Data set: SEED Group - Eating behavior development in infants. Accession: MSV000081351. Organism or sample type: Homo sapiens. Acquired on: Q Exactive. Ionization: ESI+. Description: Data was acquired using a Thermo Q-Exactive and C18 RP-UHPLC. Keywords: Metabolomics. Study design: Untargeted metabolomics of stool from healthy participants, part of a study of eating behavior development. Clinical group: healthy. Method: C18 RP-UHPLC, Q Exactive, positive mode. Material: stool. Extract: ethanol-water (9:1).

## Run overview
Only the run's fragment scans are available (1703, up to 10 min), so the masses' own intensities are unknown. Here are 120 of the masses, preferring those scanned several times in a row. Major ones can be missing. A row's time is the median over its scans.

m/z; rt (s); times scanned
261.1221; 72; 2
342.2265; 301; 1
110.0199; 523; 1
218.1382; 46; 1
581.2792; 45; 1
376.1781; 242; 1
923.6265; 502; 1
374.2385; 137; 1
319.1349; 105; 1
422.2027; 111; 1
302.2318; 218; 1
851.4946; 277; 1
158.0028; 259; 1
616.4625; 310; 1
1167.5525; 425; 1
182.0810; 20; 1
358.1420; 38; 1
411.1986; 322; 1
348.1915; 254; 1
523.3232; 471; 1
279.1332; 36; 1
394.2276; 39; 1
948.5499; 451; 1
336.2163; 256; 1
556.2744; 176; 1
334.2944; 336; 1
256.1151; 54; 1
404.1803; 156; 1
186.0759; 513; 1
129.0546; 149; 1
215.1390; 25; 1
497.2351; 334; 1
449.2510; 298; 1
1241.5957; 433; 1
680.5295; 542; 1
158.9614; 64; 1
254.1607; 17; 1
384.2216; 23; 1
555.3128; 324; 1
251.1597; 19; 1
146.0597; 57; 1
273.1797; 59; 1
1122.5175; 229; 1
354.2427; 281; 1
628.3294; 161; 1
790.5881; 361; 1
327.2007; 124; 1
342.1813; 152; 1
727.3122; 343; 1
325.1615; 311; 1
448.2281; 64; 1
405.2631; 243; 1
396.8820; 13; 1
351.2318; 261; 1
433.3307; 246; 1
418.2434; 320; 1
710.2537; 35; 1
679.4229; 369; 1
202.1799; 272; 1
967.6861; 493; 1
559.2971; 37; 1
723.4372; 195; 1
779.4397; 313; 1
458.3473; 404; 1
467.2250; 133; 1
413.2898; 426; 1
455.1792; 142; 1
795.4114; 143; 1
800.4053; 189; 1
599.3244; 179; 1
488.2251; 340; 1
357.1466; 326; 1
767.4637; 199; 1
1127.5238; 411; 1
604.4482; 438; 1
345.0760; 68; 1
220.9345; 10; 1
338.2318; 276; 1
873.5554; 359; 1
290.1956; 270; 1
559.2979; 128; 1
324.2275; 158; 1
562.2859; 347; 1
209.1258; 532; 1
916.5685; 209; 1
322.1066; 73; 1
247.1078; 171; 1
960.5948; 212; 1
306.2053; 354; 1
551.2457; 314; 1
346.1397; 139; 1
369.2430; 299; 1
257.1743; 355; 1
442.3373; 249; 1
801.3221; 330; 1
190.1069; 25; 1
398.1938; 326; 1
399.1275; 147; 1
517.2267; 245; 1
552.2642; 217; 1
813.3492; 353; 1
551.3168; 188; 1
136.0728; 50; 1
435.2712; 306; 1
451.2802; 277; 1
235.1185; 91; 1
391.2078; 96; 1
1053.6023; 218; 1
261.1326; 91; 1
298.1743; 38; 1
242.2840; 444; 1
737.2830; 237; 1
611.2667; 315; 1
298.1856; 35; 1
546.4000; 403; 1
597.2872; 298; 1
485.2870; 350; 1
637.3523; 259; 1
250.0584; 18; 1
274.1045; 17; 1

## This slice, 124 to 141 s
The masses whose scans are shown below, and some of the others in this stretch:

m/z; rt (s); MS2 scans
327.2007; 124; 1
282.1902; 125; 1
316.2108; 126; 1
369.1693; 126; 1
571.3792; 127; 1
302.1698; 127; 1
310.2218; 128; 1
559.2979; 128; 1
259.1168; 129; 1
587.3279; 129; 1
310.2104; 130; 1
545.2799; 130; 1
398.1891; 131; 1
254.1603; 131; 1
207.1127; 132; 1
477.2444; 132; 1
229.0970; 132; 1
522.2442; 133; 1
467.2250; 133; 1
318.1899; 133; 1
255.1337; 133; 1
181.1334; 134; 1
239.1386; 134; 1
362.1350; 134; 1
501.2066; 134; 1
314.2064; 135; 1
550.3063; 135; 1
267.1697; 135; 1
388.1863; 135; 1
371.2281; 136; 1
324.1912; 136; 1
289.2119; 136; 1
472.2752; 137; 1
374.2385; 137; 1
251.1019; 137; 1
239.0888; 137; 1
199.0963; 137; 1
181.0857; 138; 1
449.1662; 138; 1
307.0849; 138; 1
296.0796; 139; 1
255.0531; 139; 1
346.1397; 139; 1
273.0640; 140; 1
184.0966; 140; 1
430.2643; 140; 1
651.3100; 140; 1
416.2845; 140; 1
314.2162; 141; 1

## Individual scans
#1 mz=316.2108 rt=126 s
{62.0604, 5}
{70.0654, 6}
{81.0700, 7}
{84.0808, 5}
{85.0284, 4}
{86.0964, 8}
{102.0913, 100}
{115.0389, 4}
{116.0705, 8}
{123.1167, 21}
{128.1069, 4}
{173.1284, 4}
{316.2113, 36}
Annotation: C16H30NO5+; most likely C16H29NO5 as [M+H]+. No structure assigned. Confidence 0.96. Class: Fatty Acyls.
Assigned peaks:
- 62.0604: C2H8NO+
- 70.0654: C4H8N+
- 81.0700: C6H9+
- 84.0808: C5H10N+
- 85.0284: C4H5O2+
- 86.0964: C5H12N+
- 102.0913: C5H12NO+
- 115.0389: C5H7O3+
- 116.0705: C5H10NO2+
- 123.1167: C9H15+
- 128.1069: C7H14NO+
- 316.2113: C16H30NO5+ (precursor)
Ranked candidates for C16H29NO5 [M+H]+:
- COC(=O)CCC(=O)OCCN1C(C)(C)CC(O)CC1(C)C 0.10
- CC1(C)CC(OC(=O)CCCC(=O)O)CC(C)(C)N1CCO (in silico) 0.04
- COC(=O)CCC(=O)OC1CC(C)(C)N(CCO)C(C)(C)C1 (in silico) 0.04
- none of these 0.82

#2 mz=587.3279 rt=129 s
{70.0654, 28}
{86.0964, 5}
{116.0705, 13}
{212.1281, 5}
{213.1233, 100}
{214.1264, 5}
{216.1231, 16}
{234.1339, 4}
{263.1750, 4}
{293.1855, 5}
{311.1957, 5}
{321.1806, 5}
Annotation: Fragments with one fitting formula: 116.0705 C5H10NO2+, 86.0964 C5H12N+, 70.0654 C4H8N+. Commonly read as 70.0654 (proline immonium), though other structures fit. Tentative formulas, best first: C27H47N4O10+ 0.18.

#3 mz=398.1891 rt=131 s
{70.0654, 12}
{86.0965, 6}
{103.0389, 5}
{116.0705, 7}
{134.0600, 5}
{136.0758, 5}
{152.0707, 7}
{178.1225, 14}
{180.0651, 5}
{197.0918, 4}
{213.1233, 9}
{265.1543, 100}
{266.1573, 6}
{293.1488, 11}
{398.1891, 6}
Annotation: Fragments with one fitting formula: 152.0707 C8H10NO2+, 136.0758 C8H10NO+, 116.0705 C5H10NO2+, 103.0389 C4H7O3+, 86.0965 C5H12N+, 70.0654 C4H8N+. Tentative formulas, best first: C16H29N3NaO7+ 0.18.

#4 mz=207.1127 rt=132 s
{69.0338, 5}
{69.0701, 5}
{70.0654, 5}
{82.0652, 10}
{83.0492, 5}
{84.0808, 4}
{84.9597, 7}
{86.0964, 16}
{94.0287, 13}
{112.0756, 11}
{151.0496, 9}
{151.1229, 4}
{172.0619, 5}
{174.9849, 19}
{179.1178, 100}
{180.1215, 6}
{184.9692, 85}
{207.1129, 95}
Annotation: The ion is C11H15N2O2+. Confidence 0.94.
Assigned peaks:
- 69.0338: C4H5O+
- 69.0701: C5H9+
- 70.0654: C4H8N+
- 82.0652: C5H8N+
- 83.0492: C5H7O+
- 84.0808: C5H10N+
- 86.0964: C5H12N+
- 94.0287: C5H4NO+
- 112.0756: C6H10NO+ loss of C5H5NO
- 151.0496: C7H7N2O2+ loss of C4H8
- 151.1229: C9H15N2+ loss of C2O2
- 179.1178: C10H15N2O+ loss of CO
- 207.1129: C11H15N2O2+ (precursor)

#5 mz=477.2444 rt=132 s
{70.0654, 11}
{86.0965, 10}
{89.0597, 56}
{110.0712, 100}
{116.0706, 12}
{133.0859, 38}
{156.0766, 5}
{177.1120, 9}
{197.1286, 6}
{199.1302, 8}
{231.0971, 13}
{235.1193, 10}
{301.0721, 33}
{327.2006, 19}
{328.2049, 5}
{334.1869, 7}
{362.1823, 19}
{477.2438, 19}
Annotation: C22H33N6O6+; most likely C22H32N6O6 as [M+H]+. No structure assigned. Confidence 0.86. Class: Polypeptides. This scan alone may not settle the call.
Assigned peaks:
- 70.0654: C4H8N+
- 86.0965: C5H12N+
- 110.0712: C5H8N3+
- 116.0706: C5H10NO2+
- 156.0766: C6H10N3O2+
- 197.1286: C10H17N2O2+
- 199.1302: C7H15N6O+
- 231.0971: C9H15N2O5+
- 235.1193: C11H15N4O2+
- 334.1869: C16H24N5O3+
- 362.1823: C17H24N5O4+
- 477.2438: C22H33N6O6+ (precursor)
Ranked candidates for C22H32N6O6 [M+H]+:
- CC(C)CC(NC(=O)C1CCC(=O)N1)C(=O)NC(Cc1cnc[nH]1)C(=O)N1CCCC1C(=O)O (in silico) 0.07
- CCC(C)C(NC(=O)C1CCC(=O)N1)C(=O)NC(Cc1cnc[nH]1)C(=O)N1CCCC1C(=O)O (in silico) 0.06
- none of these 0.87

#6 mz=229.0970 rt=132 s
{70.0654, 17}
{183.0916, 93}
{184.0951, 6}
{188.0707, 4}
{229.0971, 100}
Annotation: Best ion formula, uncertain: C13H13N2O2+. Confidence 0.76.
Assigned peaks:
- 70.0654: C4H8N+
- 183.0916: C12H11N2+ loss of CH2O2
- 188.0707: C11H10NO2+ loss of C2H3N
- 229.0971: C13H13N2O2+ (precursor)

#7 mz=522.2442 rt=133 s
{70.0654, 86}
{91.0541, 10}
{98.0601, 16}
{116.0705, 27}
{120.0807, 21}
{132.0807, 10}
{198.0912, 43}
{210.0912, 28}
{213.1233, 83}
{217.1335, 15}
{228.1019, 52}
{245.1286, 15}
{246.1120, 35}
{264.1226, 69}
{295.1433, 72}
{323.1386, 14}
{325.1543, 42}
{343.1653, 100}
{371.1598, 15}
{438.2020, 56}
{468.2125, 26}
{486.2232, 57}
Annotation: C25H36N3O9+; most likely C25H35N3O9 as [M+H]+. No structure assigned. Confidence 0.92. Class: Carboxylic acids and derivatives.
Assigned peaks:
- 70.0654: C4H8N+
- 91.0541: C7H7+
- 98.0601: C5H8NO+
- 116.0705: C5H10NO2+
- 120.0807: C8H10N+
- 132.0807: C9H10N+
- 198.0912: C13H12NO+
- 210.0912: C14H12NO+
- 213.1233: C10H17N2O3+
- 217.1335: C13H17N2O+
- 228.1019: C14H14NO2+
- 245.1286: C14H17N2O2+
- 246.1120: C14H16NO3+
- 264.1226: C14H18NO4+
- 295.1433: C18H19N2O2+
- 325.1543: C19H21N2O3+
- 343.1653: C19H23N2O4+
- 371.1598: C20H23N2O5+
- 438.2020: C24H28N3O5+
- 468.2125: C25H30N3O6+ loss of 3 H2O
- 486.2232: C25H32N3O7+ loss of 2 H2O
Ranked candidates for C25H35N3O9 [M+H]+:
- O=C(CNC(Cc1ccccc1)C(=O)N1CCCC1C(=O)N1CCCC1C(=O)O)C(O)C(O)C(O)CO (in silico) 0.14
- O=C(O)C1CCCN1C(=O)C1CCCN1C(=O)C(Cc1ccccc1)NCC1(O)OC(CO)C(O)C1O (in silico) 0.04
- none of these 0.82

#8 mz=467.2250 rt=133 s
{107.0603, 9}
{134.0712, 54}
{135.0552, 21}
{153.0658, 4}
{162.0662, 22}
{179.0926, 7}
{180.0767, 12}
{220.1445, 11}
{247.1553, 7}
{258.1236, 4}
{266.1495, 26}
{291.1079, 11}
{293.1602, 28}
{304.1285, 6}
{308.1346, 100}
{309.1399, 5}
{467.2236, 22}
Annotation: Fragments with one fitting formula: 134.0712 C7H8N3+, 107.0603 C6H7N2+. Tentative formulas, best first: C20H31N6O7+ 0.47.

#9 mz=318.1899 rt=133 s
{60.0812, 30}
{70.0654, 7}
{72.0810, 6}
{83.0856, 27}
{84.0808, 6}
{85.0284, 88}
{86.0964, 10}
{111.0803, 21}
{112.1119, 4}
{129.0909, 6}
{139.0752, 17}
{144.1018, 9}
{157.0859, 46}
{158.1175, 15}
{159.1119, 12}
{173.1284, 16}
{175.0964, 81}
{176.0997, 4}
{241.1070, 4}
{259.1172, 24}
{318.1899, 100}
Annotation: acylcarnitine; CAR 8:1;O2; C15H27NO6; [M+H]+. The places of the oxygens and of any double bond are not determined.
Assigned peaks:
- 60.0812: C3H10N+
- 70.0654: C4H8N+
- 72.0810: C4H10N+
- 83.0856: C6H11+
- 84.0808: C5H10N+
- 85.0284: C4H5O2+
- 86.0964: C5H12N+
- 111.0803: C7H11O+
- 112.1119: C7H14N+
- 129.0909: C7H13O2+
- 139.0752: C8H11O2+
- 144.1018: C7H14NO2+
- 157.0859: C8H13O3+
- 158.1175: C8H16NO2+
- 175.0964: C8H15O4+
- 241.1070: C12H17O5+
- 259.1172: C12H19O6+ loss of C3H9N
- 318.1899: C15H28NO6+ (precursor)

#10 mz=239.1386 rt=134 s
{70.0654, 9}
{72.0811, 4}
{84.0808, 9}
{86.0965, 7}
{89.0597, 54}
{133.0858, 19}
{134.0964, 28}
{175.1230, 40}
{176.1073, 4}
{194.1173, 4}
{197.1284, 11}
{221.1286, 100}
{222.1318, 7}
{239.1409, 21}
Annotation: C12H19N2O3+; most likely C12H18N2O3 as [M+H]+. No structure assigned. Confidence 0.90. Class: Carboxylic acids and derivatives.
Assigned peaks:
- 70.0654: C4H8N+
- 72.0811: C4H10N+
- 84.0808: C5H10N+
- 86.0965: C5H12N+
- 134.0964: C9H12N+
- 175.1230: C11H15N2+ loss of CH2O2 + H2O
- 176.1073: C11H14NO+ loss of CH5NO2
- 194.1173: C11H16NO2+ loss of CH3NO
- 197.1284: C10H17N2O2+ loss of C2H2O
- 221.1286: C12H17N2O2+ loss of H2O
- 239.1409: C12H19N2O3+ (precursor)

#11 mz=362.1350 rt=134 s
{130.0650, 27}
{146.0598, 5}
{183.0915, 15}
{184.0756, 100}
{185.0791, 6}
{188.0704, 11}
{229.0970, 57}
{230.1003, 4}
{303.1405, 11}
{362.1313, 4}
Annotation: Fragments with one fitting formula: 130.0650 C9H8N+. Commonly read as 130.0650 (indole methylene), though other structures fit. Tentative formulas, best first: C17H20N3O6+ 0.39; C13H26NNaO7P+ 0.16.

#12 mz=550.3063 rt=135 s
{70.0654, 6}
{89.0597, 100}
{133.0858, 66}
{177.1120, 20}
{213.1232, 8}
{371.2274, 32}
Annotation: C22H48NO14+; most likely C22H44O14 as [M+NH4]+. No structure assigned. Confidence 0.98. Class: Organooxygen compounds.
Assigned peaks:
- 89.0597: C4H9O2+
- 177.1120: C8H17O4+
- 371.2274: C16H35O9+
Ranked candidates for C22H44O14 [M+NH4]+:
- OCCOCCOCCOCCOCCOCCOCCOCCOC1OC(CO)C(O)C(O)C1O (in silico) 0.20
- none of these 0.80

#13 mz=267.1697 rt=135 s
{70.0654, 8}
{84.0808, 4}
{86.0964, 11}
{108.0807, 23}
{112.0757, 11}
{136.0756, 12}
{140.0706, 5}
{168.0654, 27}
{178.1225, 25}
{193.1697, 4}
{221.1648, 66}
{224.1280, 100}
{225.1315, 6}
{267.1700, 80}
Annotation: The ion is C14H23N2O3+. Confidence 0.99. Class: Carboxylic acids and derivatives.
Assigned peaks:
- 70.0654: C4H8N+
- 84.0808: C5H10N+
- 86.0964: C5H12N+
- 108.0807: C7H10N+
- 112.0757: C6H10NO+
- 136.0756: C8H10NO+
- 140.0706: C7H10NO2+
- 168.0654: C8H10NO3+ loss of C6H13N
- 178.1225: C11H16NO+ loss of C3H7NO2
- 193.1697: C12H21N2+ loss of C2H2O3
- 221.1648: C13H21N2O+ loss of CH2O2
- 224.1280: C12H18NO3+ loss of C2H5N
- 267.1700: C14H23N2O3+ (precursor)

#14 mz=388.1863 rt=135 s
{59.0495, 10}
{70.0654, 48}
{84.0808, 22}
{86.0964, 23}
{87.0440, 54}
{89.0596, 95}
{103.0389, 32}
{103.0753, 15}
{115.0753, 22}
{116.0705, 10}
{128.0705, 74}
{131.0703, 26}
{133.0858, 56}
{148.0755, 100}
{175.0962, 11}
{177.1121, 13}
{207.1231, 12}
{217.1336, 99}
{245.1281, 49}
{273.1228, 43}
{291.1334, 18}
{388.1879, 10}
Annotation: Tentative formulas, best first: C20H26N3O5+ 0.78. The first would be C20H25N3O5 as [M+H]+. Assuming C20H26N3O5+: assigned ions: 291.1334 C15H19N2O4+, 273.1228 C15H17N2O3+, 245.1281 C14H17N2O2+, 217.1336 C13H17N2O+, 207.1231 C9H19O5+, 175.0962 C8H15O4+, 148.0755 C9H10NO+, 131.0703 C6H11O3+, 128.0705 C6H10NO2+, 116.0705 C5H10NO2+, 115.0753 C6H11O2+, 103.0753 C5H11O2+, 103.0389 C4H7O3+, 87.0440 C4H7O2+, 86.0964 C5H12N+, 84.0808 C5H10N+, 70.0654 C4H8N+, 59.0495 C3H7O+.

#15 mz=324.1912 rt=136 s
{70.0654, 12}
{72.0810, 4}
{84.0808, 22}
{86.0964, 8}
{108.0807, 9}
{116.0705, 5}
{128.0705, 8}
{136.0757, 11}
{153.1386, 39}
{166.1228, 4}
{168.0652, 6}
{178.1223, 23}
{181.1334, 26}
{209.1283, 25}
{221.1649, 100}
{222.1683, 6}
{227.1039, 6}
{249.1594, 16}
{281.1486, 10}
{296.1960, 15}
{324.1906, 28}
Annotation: C16H26N3O4+; most likely C16H25N3O4 as [M+H]+. No structure assigned. Confidence 0.79.
Assigned peaks:
- 70.0654: C4H8N+
- 72.0810: C4H10N+
- 84.0808: C5H10N+
- 86.0964: C5H12N+
- 108.0807: C7H10N+
- 116.0705: C5H10NO2+
- 128.0705: C6H10NO2+
- 136.0757: C8H10NO+
- 153.1386: C9H17N2+
- 166.1228: C10H16NO+
- 168.0652: C8H10NO3+
- 178.1223: C11H16NO+
- 181.1334: C10H17N2O+
- 209.1283: C11H17N2O2+
- 221.1649: C13H21N2O+
- 249.1594: C14H21N2O2+ loss of C2H5NO2
- 281.1486: C14H21N2O4+ loss of C2H5N
- 296.1960: C15H26N3O3+ loss of CO
- 324.1906: C16H26N3O4+ (precursor)

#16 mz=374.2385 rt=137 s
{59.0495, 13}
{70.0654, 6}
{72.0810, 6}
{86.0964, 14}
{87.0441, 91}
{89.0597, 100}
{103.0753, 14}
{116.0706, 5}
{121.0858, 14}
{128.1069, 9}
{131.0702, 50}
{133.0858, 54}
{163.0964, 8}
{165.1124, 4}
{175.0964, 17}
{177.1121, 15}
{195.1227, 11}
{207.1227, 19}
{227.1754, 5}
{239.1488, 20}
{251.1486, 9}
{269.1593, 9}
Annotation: C15H36NO9+; most likely C15H32O9 as [M+NH4]+. No structure assigned. Confidence 0.92. Class: Organooxygen compounds.
Assigned peaks:
- 59.0495: C3H7O+
- 87.0441: C4H7O2+
- 89.0597: C4H9O2+
- 103.0753: C5H11O2+
- 121.0858: C5H13O3+
- 131.0702: C6H11O3+
- 163.0964: C7H15O4+
- 165.1124: C7H17O4+
- 175.0964: C8H15O4+
- 177.1121: C8H17O4+
- 195.1227: C8H19O5+
- 239.1488: C10H23O6+
- 269.1593: C11H25O7+
Ranked candidates for C15H32O9 [M+NH4]+:
- OCCOCCOCCOCCOCCOCCOCC(O)CO 0.16
- none of these 0.84

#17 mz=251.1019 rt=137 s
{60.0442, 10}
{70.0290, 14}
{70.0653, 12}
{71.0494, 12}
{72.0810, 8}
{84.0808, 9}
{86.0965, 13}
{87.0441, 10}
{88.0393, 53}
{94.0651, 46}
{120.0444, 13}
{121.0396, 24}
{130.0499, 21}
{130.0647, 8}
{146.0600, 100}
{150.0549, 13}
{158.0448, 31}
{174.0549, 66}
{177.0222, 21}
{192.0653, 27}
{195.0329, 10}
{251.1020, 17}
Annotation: C12H14N2O4, [M+H]+: CC(=O)NC(CC(=O)c1ccccc1N)C(=O)O or an isomer (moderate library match).
Assigned peaks:
- 60.0442: C2H6NO+
- 70.0290: C3H4NO+
- 88.0393: C3H6NO2+
- 94.0651: C6H8N+
- 120.0444: C7H6NO+
- 130.0499: C5H8NO3+
- 146.0600: C9H8NO+
- 150.0549: C8H8NO2+
- 158.0448: C6H8NO4+ loss of C6H7N
- 174.0549: C10H8NO2+ loss of C2H7NO2
- 192.0653: C10H10NO3+ loss of C2H5NO
- 251.1020: C12H15N2O4+ (precursor)

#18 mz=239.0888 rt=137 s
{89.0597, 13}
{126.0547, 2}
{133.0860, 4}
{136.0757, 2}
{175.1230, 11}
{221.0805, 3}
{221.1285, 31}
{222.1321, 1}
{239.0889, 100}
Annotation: Best ion formula, uncertain: C10H16NaO5+. Another ion of the same compound would help confirm this.

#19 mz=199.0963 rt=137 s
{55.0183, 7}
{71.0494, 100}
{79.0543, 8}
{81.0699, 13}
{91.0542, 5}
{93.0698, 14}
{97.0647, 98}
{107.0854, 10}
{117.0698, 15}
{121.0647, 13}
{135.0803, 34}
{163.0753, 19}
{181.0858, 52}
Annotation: C10H15O4+; most likely C10H14O4 as [M+H]+. No structure assigned. Confidence 0.84.
Assigned peaks:
- 55.0183: C3H3O+
- 71.0494: C4H7O+
- 79.0543: C6H7+
- 81.0699: C6H9+
- 91.0542: C7H7+
- 93.0698: C7H9+
- 97.0647: C6H9O+
- 107.0854: C8H11+ loss of C2H4O4
- 117.0698: C9H9+
- 121.0647: C8H9O+ loss of C2H6O3
- 135.0803: C9H11O+ loss of CH2O2 + H2O
- 163.0753: C10H11O2+ loss of 2 H2O
- 181.0858: C10H13O3+ loss of H2O
Ranked candidates for C10H14O4 [M+H]+:
- O=C1C=C(O)CC(CC2CCCO2)O1 (in silico) 0.05
- Curvulide A, CC1CCC(O)C2OC2C=CC(=O)O1 0.05
- Stagonolide d, CC1OC(=O)CCC(O)C=CC2OC12 0.03
- none of these 0.87

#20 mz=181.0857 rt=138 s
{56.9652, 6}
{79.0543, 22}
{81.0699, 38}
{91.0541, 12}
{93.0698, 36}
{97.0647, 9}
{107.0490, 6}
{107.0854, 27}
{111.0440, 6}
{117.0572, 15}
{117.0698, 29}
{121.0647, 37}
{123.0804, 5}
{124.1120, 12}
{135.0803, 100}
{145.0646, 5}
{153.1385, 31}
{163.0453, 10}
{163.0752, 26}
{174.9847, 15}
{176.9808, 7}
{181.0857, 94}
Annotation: Appears at about the same time as scan 19, and the two masses fit one molecule, C10H14O4, as [M+H]+ there and [M+H-H2O]+ here. The ion is then C10H13O3+.
Assigned peaks:
- 79.0543: C6H7+
- 81.0699: C6H9+
- 91.0541: C7H7+ loss of C3H6O3
- 93.0698: C7H9+ loss of C3H4O3
- 97.0647: C6H9O+ loss of C4H4O2
- 107.0490: C7H7O+ loss of C3H6O2
- 107.0854: C8H11+ loss of C2H2O3
- 111.0440: C6H7O2+ loss of C4H6O
- 117.0698: C9H9+ loss of CH2O2 + H2O
- 121.0647: C8H9O+ loss of C2H4O2
- 123.0804: C8H11O+ loss of C2H2O2
- 135.0803: C9H11O+ loss of CH2O2
- 145.0646: C10H9O+ loss of 2 H2O
- 163.0752: C10H11O2+ loss of H2O
- 181.0857: C10H13O3+ (precursor)

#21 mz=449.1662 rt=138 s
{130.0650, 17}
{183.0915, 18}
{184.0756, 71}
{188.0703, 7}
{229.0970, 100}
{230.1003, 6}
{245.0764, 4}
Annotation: Tentative formulas, best first: C20H25N4O8+ 0.58. The first would be C20H24N4O8 as [M+H]+. Assuming C20H25N4O8+: peaks explained: 245.0764 C9H13N2O6+, 229.0970 C13H13N2O2+, 188.0703 C11H10NO2+, 184.0756 C12H10NO+, 183.0915 C12H11N2+, 130.0650 C9H8N+.

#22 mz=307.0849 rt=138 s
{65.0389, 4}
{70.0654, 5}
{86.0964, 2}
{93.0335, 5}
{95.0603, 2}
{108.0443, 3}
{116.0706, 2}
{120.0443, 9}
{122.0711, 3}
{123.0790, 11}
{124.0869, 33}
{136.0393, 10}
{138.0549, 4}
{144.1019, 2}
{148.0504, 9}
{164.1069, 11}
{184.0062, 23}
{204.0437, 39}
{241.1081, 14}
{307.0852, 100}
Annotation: Likely Cc1cc(C)nc(NS(=O)(=O)c2ccc(NC=O)cc2)n1 (C13H14N4O3S, [M+H]+). Confidence 0.72. Class: Benzene and substituted derivatives.
Assigned peaks:
- 65.0389: C5H5+
- 70.0654: C4H8N+
- 93.0335: C6H5O+
- 95.0603: C5H7N2+
- 108.0443: C6H6NO+
- 116.0706: C5H10NO2+
- 120.0443: C7H6NO+ (piece *c1ccc(NC=O)cc1)
- 122.0711: C6H8N3+ (piece *Nc1nc(C)cc(C)n1)
- 123.0790: C6H9N3+•
- 124.0869: C6H10N3+ (piece *Nc1nc(C)cc(C)n1)
- 136.0393: C7H6NO2+
- 138.0549: C7H8NO2+
- 148.0504: C7H6N3O+
- 164.1069: C10H14NO+
- 184.0062: C7H6NO3S+ (piece *S(=O)(=O)c1ccc(NC=O)cc1)
- 204.0437: C6H10N3O3S+
- 241.1081: C13H13N4O+ loss of H2O2S
- 307.0852: C13H15N4O3S+ (precursor)
Ranked candidates for C13H14N4O3S [M+H]+:
- Cc1cc(C)nc(NS(=O)(=O)c2ccc(NC=O)cc2)n1 0.72
- none of these 0.28

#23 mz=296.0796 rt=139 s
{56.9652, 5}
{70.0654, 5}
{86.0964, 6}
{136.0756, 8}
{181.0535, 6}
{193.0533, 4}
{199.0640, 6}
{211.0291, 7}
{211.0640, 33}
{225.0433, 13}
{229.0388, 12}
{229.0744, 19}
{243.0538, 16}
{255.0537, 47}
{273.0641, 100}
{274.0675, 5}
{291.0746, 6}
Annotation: Fragments with one fitting formula: 136.0756 C8H10NO+, 86.0964 C5H12N+, 70.0654 C4H8N+.

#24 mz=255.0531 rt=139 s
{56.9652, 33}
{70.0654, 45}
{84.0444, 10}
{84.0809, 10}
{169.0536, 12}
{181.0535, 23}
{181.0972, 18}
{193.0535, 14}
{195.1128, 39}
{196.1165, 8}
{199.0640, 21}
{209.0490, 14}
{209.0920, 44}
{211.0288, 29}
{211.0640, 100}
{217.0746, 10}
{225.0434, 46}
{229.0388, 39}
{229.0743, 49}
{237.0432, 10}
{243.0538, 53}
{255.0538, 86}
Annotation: Neutral losses: CH2O to 225.0434, CO2 to 211.0640, CH2O2 to 209.0490, C2H2O3 to 181.0535. Fragments with one fitting formula: 84.0809 C5H10N+, 84.0444 C4H6NO+, 70.0654 C4H8N+. Commonly read as 70.0654 (proline immonium), though other structures fit.

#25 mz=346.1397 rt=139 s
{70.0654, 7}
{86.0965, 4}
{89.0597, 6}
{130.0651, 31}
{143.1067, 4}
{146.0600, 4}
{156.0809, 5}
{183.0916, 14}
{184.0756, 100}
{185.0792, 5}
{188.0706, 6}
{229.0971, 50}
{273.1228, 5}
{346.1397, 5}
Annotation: Best formula C17H19N3O5 as [M+H]+; not identified further.
Assigned peaks:
- 70.0654: C4H8N+
- 86.0965: C5H12N+
- 130.0651: C9H8N+
- 143.1067: C8H15O2+
- 146.0600: C9H8NO+
- 156.0809: C11H10N+
- 183.0916: C12H11N2+
- 184.0756: C12H10NO+
- 188.0706: C11H10NO2+
- 229.0971: C13H13N2O2+
- 273.1228: C15H17N2O3+ loss of C2H3NO2
- 346.1397: C17H20N3O5+ (precursor)

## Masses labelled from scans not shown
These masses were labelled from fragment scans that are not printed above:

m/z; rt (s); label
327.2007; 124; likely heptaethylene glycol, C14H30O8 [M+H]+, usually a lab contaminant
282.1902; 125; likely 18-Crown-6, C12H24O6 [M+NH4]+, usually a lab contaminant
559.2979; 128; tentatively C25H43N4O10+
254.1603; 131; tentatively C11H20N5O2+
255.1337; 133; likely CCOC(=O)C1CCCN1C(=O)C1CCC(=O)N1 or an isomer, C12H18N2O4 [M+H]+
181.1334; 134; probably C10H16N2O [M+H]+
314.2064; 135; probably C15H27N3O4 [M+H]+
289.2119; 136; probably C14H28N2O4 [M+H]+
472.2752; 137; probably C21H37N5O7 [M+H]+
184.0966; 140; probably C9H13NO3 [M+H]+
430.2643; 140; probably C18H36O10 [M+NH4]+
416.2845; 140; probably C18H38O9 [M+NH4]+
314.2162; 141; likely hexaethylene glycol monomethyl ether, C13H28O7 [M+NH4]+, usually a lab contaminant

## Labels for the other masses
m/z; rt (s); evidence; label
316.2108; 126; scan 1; probably C16H29NO5 [M+H]+
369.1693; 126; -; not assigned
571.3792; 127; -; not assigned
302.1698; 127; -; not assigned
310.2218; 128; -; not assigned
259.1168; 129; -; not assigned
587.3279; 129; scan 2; not assigned
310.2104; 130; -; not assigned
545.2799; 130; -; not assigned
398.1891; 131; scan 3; not assigned
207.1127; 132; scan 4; C11H15N2O2+
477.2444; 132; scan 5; probably C22H32N6O6 [M+H]+
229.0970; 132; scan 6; tentatively C13H13N2O2+
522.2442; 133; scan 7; probably C25H35N3O9 [M+H]+
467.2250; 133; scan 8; not assigned
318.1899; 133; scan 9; CAR 8:1;O2, C15H27NO6 [M+H]+
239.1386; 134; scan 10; probably C12H18N2O3 [M+H]+
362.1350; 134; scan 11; not assigned
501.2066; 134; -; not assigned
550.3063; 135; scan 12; probably C22H44O14 [M+NH4]+
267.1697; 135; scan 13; C14H23N2O3+
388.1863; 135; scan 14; not assigned
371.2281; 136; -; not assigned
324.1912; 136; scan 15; probably C16H25N3O4 [M+H]+
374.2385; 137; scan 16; probably C15H32O9 [M+NH4]+
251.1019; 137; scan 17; tentatively CC(=O)NC(CC(=O)c1ccccc1N)C(=O)O or an isomer, C12H14N2O4 [M+H]+
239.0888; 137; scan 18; tentatively C10H16NaO5+
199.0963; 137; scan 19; probably C10H14O4 [M+H]+
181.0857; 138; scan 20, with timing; probably [M+H-H2O]+ of the molecule that gives 199.0963 (C10H14O4)
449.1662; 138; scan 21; not assigned
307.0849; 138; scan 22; likely Cc1cc(C)nc(NS(=O)(=O)c2ccc(NC=O)cc2)n1, C13H14N4O3S [M+H]+
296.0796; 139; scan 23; not assigned
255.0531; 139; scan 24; not assigned
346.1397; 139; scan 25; probably C17H19N3O5 [M+H]+
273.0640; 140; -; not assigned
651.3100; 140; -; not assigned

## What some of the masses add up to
- At 137 s, 2 masses probably come from one molecule, C10H14O4: 199.0963 [M+H]+ and 181.0857 [M+H-H2O]+.